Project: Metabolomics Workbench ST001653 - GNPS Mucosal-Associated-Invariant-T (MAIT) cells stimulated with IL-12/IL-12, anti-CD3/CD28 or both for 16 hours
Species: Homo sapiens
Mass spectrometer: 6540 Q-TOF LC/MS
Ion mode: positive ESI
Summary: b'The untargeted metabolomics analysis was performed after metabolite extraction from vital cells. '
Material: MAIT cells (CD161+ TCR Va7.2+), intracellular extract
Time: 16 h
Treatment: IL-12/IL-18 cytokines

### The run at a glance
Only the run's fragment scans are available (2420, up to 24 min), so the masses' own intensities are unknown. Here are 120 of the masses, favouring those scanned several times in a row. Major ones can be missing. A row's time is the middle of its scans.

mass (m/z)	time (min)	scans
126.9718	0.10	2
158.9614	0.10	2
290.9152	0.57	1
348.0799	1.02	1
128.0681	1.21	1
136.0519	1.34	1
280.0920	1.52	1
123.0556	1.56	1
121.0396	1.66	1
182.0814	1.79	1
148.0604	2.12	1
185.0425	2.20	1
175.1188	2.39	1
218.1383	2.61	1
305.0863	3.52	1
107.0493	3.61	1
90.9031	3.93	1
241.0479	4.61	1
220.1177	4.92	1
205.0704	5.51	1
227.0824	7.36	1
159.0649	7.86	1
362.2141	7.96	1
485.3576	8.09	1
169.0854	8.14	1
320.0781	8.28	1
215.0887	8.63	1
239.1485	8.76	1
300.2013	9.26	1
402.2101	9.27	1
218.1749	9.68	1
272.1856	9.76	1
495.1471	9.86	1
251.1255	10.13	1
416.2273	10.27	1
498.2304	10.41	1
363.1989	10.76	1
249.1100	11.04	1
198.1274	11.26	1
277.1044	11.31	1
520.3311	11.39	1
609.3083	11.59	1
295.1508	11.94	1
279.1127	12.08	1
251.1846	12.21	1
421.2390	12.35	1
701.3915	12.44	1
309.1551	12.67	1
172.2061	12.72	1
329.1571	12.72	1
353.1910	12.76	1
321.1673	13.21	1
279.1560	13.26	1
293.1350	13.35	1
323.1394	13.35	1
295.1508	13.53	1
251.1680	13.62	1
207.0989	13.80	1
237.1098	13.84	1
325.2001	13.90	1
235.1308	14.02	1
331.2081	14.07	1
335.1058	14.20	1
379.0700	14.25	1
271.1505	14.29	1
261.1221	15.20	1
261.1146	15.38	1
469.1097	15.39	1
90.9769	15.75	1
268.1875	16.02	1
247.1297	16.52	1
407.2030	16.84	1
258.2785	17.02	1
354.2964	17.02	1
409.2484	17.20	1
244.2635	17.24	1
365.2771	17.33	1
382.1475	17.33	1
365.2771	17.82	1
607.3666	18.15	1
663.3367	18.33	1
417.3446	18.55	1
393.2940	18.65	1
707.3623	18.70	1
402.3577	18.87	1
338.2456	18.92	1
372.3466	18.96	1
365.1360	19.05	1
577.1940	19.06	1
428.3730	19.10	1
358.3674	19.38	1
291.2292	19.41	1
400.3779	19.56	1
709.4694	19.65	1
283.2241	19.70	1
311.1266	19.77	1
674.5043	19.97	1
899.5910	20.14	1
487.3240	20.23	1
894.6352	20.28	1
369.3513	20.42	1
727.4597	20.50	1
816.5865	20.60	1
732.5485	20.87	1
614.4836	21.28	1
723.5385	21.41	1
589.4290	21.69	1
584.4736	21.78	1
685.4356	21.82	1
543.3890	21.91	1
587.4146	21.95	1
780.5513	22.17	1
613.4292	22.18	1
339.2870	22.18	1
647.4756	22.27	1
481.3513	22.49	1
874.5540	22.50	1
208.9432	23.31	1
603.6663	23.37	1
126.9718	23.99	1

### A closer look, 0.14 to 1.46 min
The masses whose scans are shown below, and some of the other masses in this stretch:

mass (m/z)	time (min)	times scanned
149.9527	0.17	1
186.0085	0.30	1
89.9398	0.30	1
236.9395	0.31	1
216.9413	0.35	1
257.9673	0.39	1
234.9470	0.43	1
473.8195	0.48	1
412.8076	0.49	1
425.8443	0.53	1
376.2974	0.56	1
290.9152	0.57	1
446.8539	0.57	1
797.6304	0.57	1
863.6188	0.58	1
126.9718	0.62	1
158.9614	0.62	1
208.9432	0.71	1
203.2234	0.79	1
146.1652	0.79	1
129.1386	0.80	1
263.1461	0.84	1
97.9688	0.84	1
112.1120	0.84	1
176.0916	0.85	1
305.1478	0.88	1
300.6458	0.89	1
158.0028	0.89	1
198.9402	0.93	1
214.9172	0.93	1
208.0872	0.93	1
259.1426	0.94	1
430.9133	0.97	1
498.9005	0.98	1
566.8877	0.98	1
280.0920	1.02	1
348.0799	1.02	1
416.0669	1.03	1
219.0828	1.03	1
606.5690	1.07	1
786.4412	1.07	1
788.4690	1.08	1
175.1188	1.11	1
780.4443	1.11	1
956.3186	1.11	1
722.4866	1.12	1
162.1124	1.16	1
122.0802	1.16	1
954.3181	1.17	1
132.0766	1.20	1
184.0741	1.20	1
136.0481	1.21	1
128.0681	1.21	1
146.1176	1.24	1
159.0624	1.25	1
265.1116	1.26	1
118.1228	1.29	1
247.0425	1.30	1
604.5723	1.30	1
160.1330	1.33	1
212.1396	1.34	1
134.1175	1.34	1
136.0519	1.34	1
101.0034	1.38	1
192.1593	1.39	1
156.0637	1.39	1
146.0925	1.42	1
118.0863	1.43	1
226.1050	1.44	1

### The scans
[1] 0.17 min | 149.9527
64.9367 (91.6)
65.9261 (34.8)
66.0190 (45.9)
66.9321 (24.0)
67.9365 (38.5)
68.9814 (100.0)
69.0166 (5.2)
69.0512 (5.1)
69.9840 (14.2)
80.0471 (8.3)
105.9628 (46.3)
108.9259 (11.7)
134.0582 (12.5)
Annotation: Likely inorganic or metal-containing ion. (p = 0.80)

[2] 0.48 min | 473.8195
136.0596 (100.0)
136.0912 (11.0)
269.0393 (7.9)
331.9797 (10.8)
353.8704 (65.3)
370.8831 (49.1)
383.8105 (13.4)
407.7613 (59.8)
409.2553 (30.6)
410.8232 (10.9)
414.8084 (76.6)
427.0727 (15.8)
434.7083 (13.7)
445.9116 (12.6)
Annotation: Likely inorganic or metal-containing ion. (p = 0.65)

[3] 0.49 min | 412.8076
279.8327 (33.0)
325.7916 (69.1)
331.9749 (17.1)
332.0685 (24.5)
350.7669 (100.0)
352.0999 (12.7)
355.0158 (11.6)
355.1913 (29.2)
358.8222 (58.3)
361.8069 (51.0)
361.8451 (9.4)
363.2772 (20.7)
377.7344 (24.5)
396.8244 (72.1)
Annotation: Likely inorganic or metal-containing ion. (p = 0.65)

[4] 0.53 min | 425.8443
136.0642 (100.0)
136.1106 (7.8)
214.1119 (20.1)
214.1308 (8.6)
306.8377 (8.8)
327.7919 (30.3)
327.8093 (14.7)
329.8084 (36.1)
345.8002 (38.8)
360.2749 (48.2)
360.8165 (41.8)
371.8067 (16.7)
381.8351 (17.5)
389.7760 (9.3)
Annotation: Likely inorganic or metal-containing ion. (p = 0.65)

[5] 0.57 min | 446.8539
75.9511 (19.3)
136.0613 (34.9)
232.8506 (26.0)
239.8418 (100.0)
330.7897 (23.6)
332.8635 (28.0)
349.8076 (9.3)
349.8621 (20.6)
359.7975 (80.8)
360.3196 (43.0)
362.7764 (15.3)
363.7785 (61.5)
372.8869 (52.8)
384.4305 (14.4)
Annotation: Likely inorganic or metal-containing ion. (p = 0.65)

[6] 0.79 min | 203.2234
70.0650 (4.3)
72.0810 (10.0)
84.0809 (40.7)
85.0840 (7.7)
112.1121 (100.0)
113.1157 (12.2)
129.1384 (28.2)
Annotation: Spermine, C10H26N4, [M+H]+, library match (level 2). SMILES C(N)CCNCCCCNCCCN.
Peak assignments:
- 70.0650 C4H8N+
- 72.0810 C4H10N+ (loss of C6H17N3)
- 84.0809 C5H10N+
- 129.1384 C7H17N2+ from *CCCCNCCCN

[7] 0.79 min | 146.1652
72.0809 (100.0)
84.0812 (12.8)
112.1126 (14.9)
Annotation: Level 2: spermidine | C7H19N3 | [M+H]+ | NCCCCNCCCN.
Peak assignments:
- 72.0809 C4H10N+ from *CCCCN

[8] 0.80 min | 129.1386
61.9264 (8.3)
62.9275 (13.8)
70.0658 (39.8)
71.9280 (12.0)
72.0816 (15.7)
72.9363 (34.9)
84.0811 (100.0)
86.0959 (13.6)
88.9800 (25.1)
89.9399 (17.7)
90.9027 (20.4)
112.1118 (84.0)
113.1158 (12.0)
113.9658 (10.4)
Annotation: Appears at about the same time as scan 7, and the two masses fit one molecule, C7H19N3, as [M+H]+ there and [M+H-NH3]+ here. So this ion is probably C7H17N2+.
Peak assignments:
- 70.0658 C4H8N+ (loss of C3H9N)
- 72.0816 C4H10N+ (loss of C3H7N)
- 84.0811 C5H10N+ (loss of C2H7N)
- 86.0959 C5H12N+ (loss of C2H5N)
- 112.1118 C7H14N+ (loss of NH3)

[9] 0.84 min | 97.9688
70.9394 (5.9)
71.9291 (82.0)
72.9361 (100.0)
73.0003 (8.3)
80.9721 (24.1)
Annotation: Likely inorganic or metal-containing ion. (p = 0.80)

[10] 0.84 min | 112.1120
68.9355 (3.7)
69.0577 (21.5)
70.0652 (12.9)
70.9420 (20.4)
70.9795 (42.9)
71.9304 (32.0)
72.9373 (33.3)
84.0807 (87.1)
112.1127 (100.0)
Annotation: Ion formula C7H14N+; adduct and structure open. May be an in-source fragment.

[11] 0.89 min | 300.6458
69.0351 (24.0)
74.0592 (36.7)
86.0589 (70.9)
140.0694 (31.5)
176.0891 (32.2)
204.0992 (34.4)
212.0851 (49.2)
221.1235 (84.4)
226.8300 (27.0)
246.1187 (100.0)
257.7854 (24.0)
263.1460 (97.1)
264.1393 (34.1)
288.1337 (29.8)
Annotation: Unknown.

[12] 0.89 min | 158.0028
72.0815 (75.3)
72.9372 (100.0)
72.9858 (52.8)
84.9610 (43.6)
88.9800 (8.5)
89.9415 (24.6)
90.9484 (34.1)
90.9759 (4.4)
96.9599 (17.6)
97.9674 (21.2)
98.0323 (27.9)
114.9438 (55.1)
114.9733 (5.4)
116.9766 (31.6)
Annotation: Likely inorganic or metal-containing ion. (p = 0.65)

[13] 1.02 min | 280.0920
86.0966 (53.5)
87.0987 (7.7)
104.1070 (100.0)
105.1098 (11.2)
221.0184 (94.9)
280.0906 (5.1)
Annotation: Putatively Glycero-3-phosphocholine (C8H20NO6P, [M+Na]+): C[N+](C)(C)CCOP(=O)([O-])OCC(O)CO.
Peak assignments:
- 86.0966 C5H12N+ (loss of C3H8NaO6P)
- 104.1070 C5H14NO+ choline
- 221.0184 C5H11NaO6P+ from *CCOP(=O)([O-])OCC(O)CO
- 280.0906 precursor

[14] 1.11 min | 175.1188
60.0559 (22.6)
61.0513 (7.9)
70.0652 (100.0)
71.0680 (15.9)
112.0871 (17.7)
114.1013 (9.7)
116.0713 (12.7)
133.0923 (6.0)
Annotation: [M+H]+ of C6H14N4O2; best candidate, uncertain: Arginine, NC(N)=NCCCC(N)C(=O)O. (p = 0.52). Likely class: Carboxylic acids and derivatives.
Peak assignments:
- 70.0652 C4H8N+ (loss of C2H7N3O2)
- 112.0871 C5H10N3+ (loss of CH5NO2)
- 116.0713 C5H10NO2+ (loss of CH5N3)
Chance of each structure for C6H14N4O2 [M+H]+:
- Arginine, NC(N)=NCCCC(N)C(=O)O (0.52)
- none of these (0.48)

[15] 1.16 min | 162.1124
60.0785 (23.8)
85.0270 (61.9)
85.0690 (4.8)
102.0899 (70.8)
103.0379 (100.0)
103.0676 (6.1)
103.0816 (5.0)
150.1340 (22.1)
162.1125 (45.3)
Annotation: Ion formula C7H16NO3+; adduct and structure open. A better scan would help confirm this.

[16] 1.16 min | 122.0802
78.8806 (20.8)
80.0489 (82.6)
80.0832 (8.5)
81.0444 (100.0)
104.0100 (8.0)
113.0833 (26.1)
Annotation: No confident match or formula.

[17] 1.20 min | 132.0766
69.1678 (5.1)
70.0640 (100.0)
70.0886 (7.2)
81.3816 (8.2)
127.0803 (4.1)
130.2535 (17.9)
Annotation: C4H10N3O2+; most likely C4H9N3O2 as [M+H]+. No structure assigned.

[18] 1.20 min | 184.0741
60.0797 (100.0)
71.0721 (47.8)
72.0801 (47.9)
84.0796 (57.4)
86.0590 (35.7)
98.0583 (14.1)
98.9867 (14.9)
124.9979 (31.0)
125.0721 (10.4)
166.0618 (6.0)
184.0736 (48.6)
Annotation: Ion formula C5H15NO4P+; adduct and structure open. A better scan would help confirm this.

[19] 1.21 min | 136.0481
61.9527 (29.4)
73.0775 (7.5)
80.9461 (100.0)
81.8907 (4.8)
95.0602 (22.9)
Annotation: Tentative composition C4H7N3NaO+. Another ion of the same compound would help confirm this. Some main peaks are unassigned, so the spectrum may be mixed.

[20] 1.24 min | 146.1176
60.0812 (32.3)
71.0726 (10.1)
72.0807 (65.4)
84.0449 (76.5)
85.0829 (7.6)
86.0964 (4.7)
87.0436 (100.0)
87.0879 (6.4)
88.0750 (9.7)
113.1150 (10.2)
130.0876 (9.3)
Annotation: Ion formula C7H16NO2+; adduct and structure open. (p = 1.00).
Peak assignments:
- 60.0812 C3H10N+ (loss of C4H6O2)
- 72.0807 C4H10N+ (loss of C3H6O2)
- 84.0449 C4H6NO+
- 86.0964 C5H12N+ (loss of C2H4O2)
- 87.0436 C4H7O2+ (loss of C3H9N)
- 88.0750 C4H10NO+ (loss of C3H6O)

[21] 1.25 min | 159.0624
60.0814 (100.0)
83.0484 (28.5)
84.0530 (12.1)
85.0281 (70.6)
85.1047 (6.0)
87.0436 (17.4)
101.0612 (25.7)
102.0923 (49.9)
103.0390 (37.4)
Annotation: Not annotated.

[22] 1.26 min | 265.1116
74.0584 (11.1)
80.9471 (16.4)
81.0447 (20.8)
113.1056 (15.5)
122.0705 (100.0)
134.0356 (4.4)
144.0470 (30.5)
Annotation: Ion formula C12H17N4OS+; adduct and structure open. (p = 1.00).
Peak assignments:
- 81.0447 C4H5N2+ (loss of C8H12N2OS)
- 122.0705 C6H8N3+ (loss of C6H9NOS)
- 134.0356 C6H4N3O+ (loss of C6H13NS)
- 144.0470 C6H10NOS+ (loss of C6H7N3)

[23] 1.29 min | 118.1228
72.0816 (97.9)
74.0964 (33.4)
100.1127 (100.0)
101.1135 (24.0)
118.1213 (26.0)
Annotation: Best structure, with high confidence: N,N-Diethylethanolamine, CCN(CC)CCO (C6H15NO, [M+H]+). (p = 0.95). Likely class: Organonitrogen compounds.
Peak assignments:
- 72.0816 C4H10N+ (loss of C2H6O)
- 74.0964 C4H12N+ (loss of C2H4O)
- 100.1127 C6H14N+ (loss of H2O)
- 118.1213 precursor
Chance of each structure for C6H15NO [M+H]+:
- N,N-Diethylethanolamine, CCN(CC)CCO (0.95)
- none of these (0.05)

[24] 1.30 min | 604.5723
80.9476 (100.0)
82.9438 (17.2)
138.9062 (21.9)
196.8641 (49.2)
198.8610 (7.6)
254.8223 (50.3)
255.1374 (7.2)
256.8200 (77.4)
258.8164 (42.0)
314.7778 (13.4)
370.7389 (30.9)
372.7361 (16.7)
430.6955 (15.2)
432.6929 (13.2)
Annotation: Likely inorganic or metal-containing ion. (p = 0.80)

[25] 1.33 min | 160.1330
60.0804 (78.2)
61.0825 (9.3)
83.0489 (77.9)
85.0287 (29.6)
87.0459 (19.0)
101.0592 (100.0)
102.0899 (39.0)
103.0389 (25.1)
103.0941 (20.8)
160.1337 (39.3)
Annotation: [M]+ of C8H18NO2; best candidate, uncertain: (2-hydroxy-4-oxopentyl)-trimethylazanium, CC(=O)CC(O)C[N+](C)(C)C. A better scan would help confirm this. (p = 0.56).
Peak assignments:
- 60.0804 C3H10N+ (loss of C5H8O2)
- 83.0489 C5H7O+
- 85.0287 C4H5O2+
- 101.0592 C5H9O2+ (loss of C3H9N)
- 160.1337 precursor
Chance of each structure for C8H18NO2 [M]+:
- (2-hydroxy-4-oxopentyl)-trimethylazanium, CC(=O)CC(O)C[N+](C)(C)C (0.56)
- none of these (0.44)

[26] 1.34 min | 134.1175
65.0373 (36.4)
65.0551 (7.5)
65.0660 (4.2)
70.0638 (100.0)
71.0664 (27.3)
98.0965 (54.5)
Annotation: C6H16NO2+; most likely C6H15NO2 as [M+H]+. No structure assigned.

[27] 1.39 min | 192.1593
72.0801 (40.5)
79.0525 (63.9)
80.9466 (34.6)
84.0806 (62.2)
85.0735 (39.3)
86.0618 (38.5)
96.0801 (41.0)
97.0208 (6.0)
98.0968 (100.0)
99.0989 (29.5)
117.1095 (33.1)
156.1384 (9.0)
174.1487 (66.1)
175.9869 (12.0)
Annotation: [M+H]+ of C9H21NO3; best candidate, uncertain: Triisopropanolamine, CC(O)CN(CC(C)O)CC(C)O. (p = 0.54).
Peak assignments:
- 72.0801 C4H10N+ (loss of C5H12O3)
- 84.0806 C5H10N+
- 96.0801 C6H10N+
- 98.0968 C6H12N+
- 156.1384 C9H18NO+ (loss of 2 H2O)
- 174.1487 C9H20NO2+ (loss of H2O)
Chance of each structure for C9H21NO3 [M+H]+:
- Triisopropanolamine, CC(O)CN(CC(C)O)CC(C)O (0.54)
- 1-[2-hydroxypropyl(3-hydroxypropyl)amino]propan-2-ol, CC(O)CN(CCCO)CC(C)O (0.04)
- none of these (0.42)

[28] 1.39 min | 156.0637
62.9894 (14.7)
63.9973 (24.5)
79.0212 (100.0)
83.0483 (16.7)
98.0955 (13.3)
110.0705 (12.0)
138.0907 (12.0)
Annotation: Not annotated.

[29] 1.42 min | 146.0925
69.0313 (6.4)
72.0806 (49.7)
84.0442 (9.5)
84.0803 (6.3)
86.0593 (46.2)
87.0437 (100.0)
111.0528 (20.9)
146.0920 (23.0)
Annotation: C5H12N3O2+; most likely C5H11N3O2 as [M+H]+. No structure assigned. (p = 0.97). Likely class: Carboxylic acids and derivatives.
Peak assignments:
- 72.0806 C4H10N+ (loss of CH2N2O2)
- 84.0442 C4H6NO+ (loss of CH6N2O)
- 86.0593 C4H8NO+ (loss of CH4N2O)
- 87.0437 C4H7O2+ (loss of CH5N3)
- 146.0920 precursor
Chance of each structure for C5H11N3O2 [M+H]+:
- 4-guanidinobutanoic acid, NC(N)=NCCCC(=O)O (0.43)
- 4-(hydrazinylmethylideneamino)butanoic acid, NN=CNCCCC(=O)O (0.09)
- none of these (0.48)

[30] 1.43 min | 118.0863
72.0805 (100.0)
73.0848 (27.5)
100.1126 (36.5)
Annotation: Ion formula C5H12NO2+; adduct and structure open. (p = 1.00).
Peak assignments:
- 72.0805 C4H10N+ (loss of CH2O2)

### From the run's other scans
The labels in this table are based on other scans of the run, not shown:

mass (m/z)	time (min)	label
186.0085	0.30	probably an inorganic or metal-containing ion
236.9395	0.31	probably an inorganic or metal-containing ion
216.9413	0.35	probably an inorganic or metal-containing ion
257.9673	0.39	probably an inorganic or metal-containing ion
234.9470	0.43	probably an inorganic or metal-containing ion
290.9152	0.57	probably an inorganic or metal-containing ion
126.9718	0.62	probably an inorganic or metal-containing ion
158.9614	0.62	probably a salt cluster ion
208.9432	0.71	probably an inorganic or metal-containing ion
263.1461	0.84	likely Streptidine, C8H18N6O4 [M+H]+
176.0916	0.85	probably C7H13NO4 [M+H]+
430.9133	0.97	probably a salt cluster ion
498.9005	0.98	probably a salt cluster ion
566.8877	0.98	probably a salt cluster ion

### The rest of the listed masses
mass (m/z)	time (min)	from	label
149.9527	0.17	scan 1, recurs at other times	probably an inorganic or metal-containing ion (perhaps background, or a peak's tail)
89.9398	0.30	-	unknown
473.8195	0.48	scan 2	probably an inorganic or metal-containing ion
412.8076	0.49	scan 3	probably an inorganic or metal-containing ion
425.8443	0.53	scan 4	probably an inorganic or metal-containing ion
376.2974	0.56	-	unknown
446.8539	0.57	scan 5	probably an inorganic or metal-containing ion
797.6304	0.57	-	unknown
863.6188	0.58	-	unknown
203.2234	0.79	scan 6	putatively Spermine, C10H26N4 [M+H]+
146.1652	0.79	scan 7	putatively spermidine, C7H19N3 [M+H]+
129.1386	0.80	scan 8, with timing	probably [M+H-NH3]+ of the molecule that gives 146.1652 (putatively spermidine)
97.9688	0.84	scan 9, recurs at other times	probably an inorganic or metal-containing ion (perhaps background, or a peak's tail)
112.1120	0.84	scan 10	probably C7H14N+
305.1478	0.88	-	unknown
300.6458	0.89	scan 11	unknown
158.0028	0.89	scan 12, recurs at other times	probably an inorganic or metal-containing ion (perhaps background, or a peak's tail)
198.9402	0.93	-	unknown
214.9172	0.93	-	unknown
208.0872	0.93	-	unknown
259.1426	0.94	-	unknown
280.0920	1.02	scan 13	putatively Glycero-3-phosphocholine, C8H20NO6P [M+Na]+
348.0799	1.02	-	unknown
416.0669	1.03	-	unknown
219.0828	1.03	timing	probably [M+2Na-H]+ of the molecule that gives 175.1188 (tentatively Arginine)
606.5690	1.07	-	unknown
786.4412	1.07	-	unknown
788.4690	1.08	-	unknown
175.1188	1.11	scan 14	tentatively Arginine, C6H14N4O2 [M+H]+
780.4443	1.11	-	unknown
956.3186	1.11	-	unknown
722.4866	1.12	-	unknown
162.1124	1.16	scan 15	probably C7H16NO3+
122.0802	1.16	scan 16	unknown
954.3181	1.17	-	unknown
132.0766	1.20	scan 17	probably C4H9N3O2 [M+H]+
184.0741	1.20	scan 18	probably C5H15NO4P+
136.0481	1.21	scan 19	tentatively C4H7N3NaO+ (the spectrum may be mixed)
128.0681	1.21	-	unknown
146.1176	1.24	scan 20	C7H16NO2+
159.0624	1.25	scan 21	unknown
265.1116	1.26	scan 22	C12H17N4OS+
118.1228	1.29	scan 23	N,N-Diethylethanolamine, C6H15NO [M+H]+, usually a lab contaminant
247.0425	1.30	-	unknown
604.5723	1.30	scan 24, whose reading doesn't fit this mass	unknown
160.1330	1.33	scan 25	tentatively (2-hydroxy-4-oxopentyl)-trimethylazanium, C8H18NO2 [M]+
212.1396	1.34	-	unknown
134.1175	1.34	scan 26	probably C6H15NO2 [M+H]+
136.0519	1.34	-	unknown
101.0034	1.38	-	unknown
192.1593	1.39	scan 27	tentatively Triisopropanolamine, C9H21NO3 [M+H]+, usually a lab contaminant
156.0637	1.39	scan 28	unknown
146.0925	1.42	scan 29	probably C5H11N3O2 [M+H]+
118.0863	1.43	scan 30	C5H12NO2+
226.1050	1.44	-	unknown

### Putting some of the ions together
- At 0.79 min, 2 masses probably come from one molecule, putatively spermidine (C7H19N3): 146.1652 [M+H]+ and 129.1386 [M+H-NH3]+.
- At 1.11 min, 2 masses probably come from one molecule, tentatively Arginine (C6H14N4O2): 175.1188 [M+H]+ and 219.0828 [M+2Na-H]+.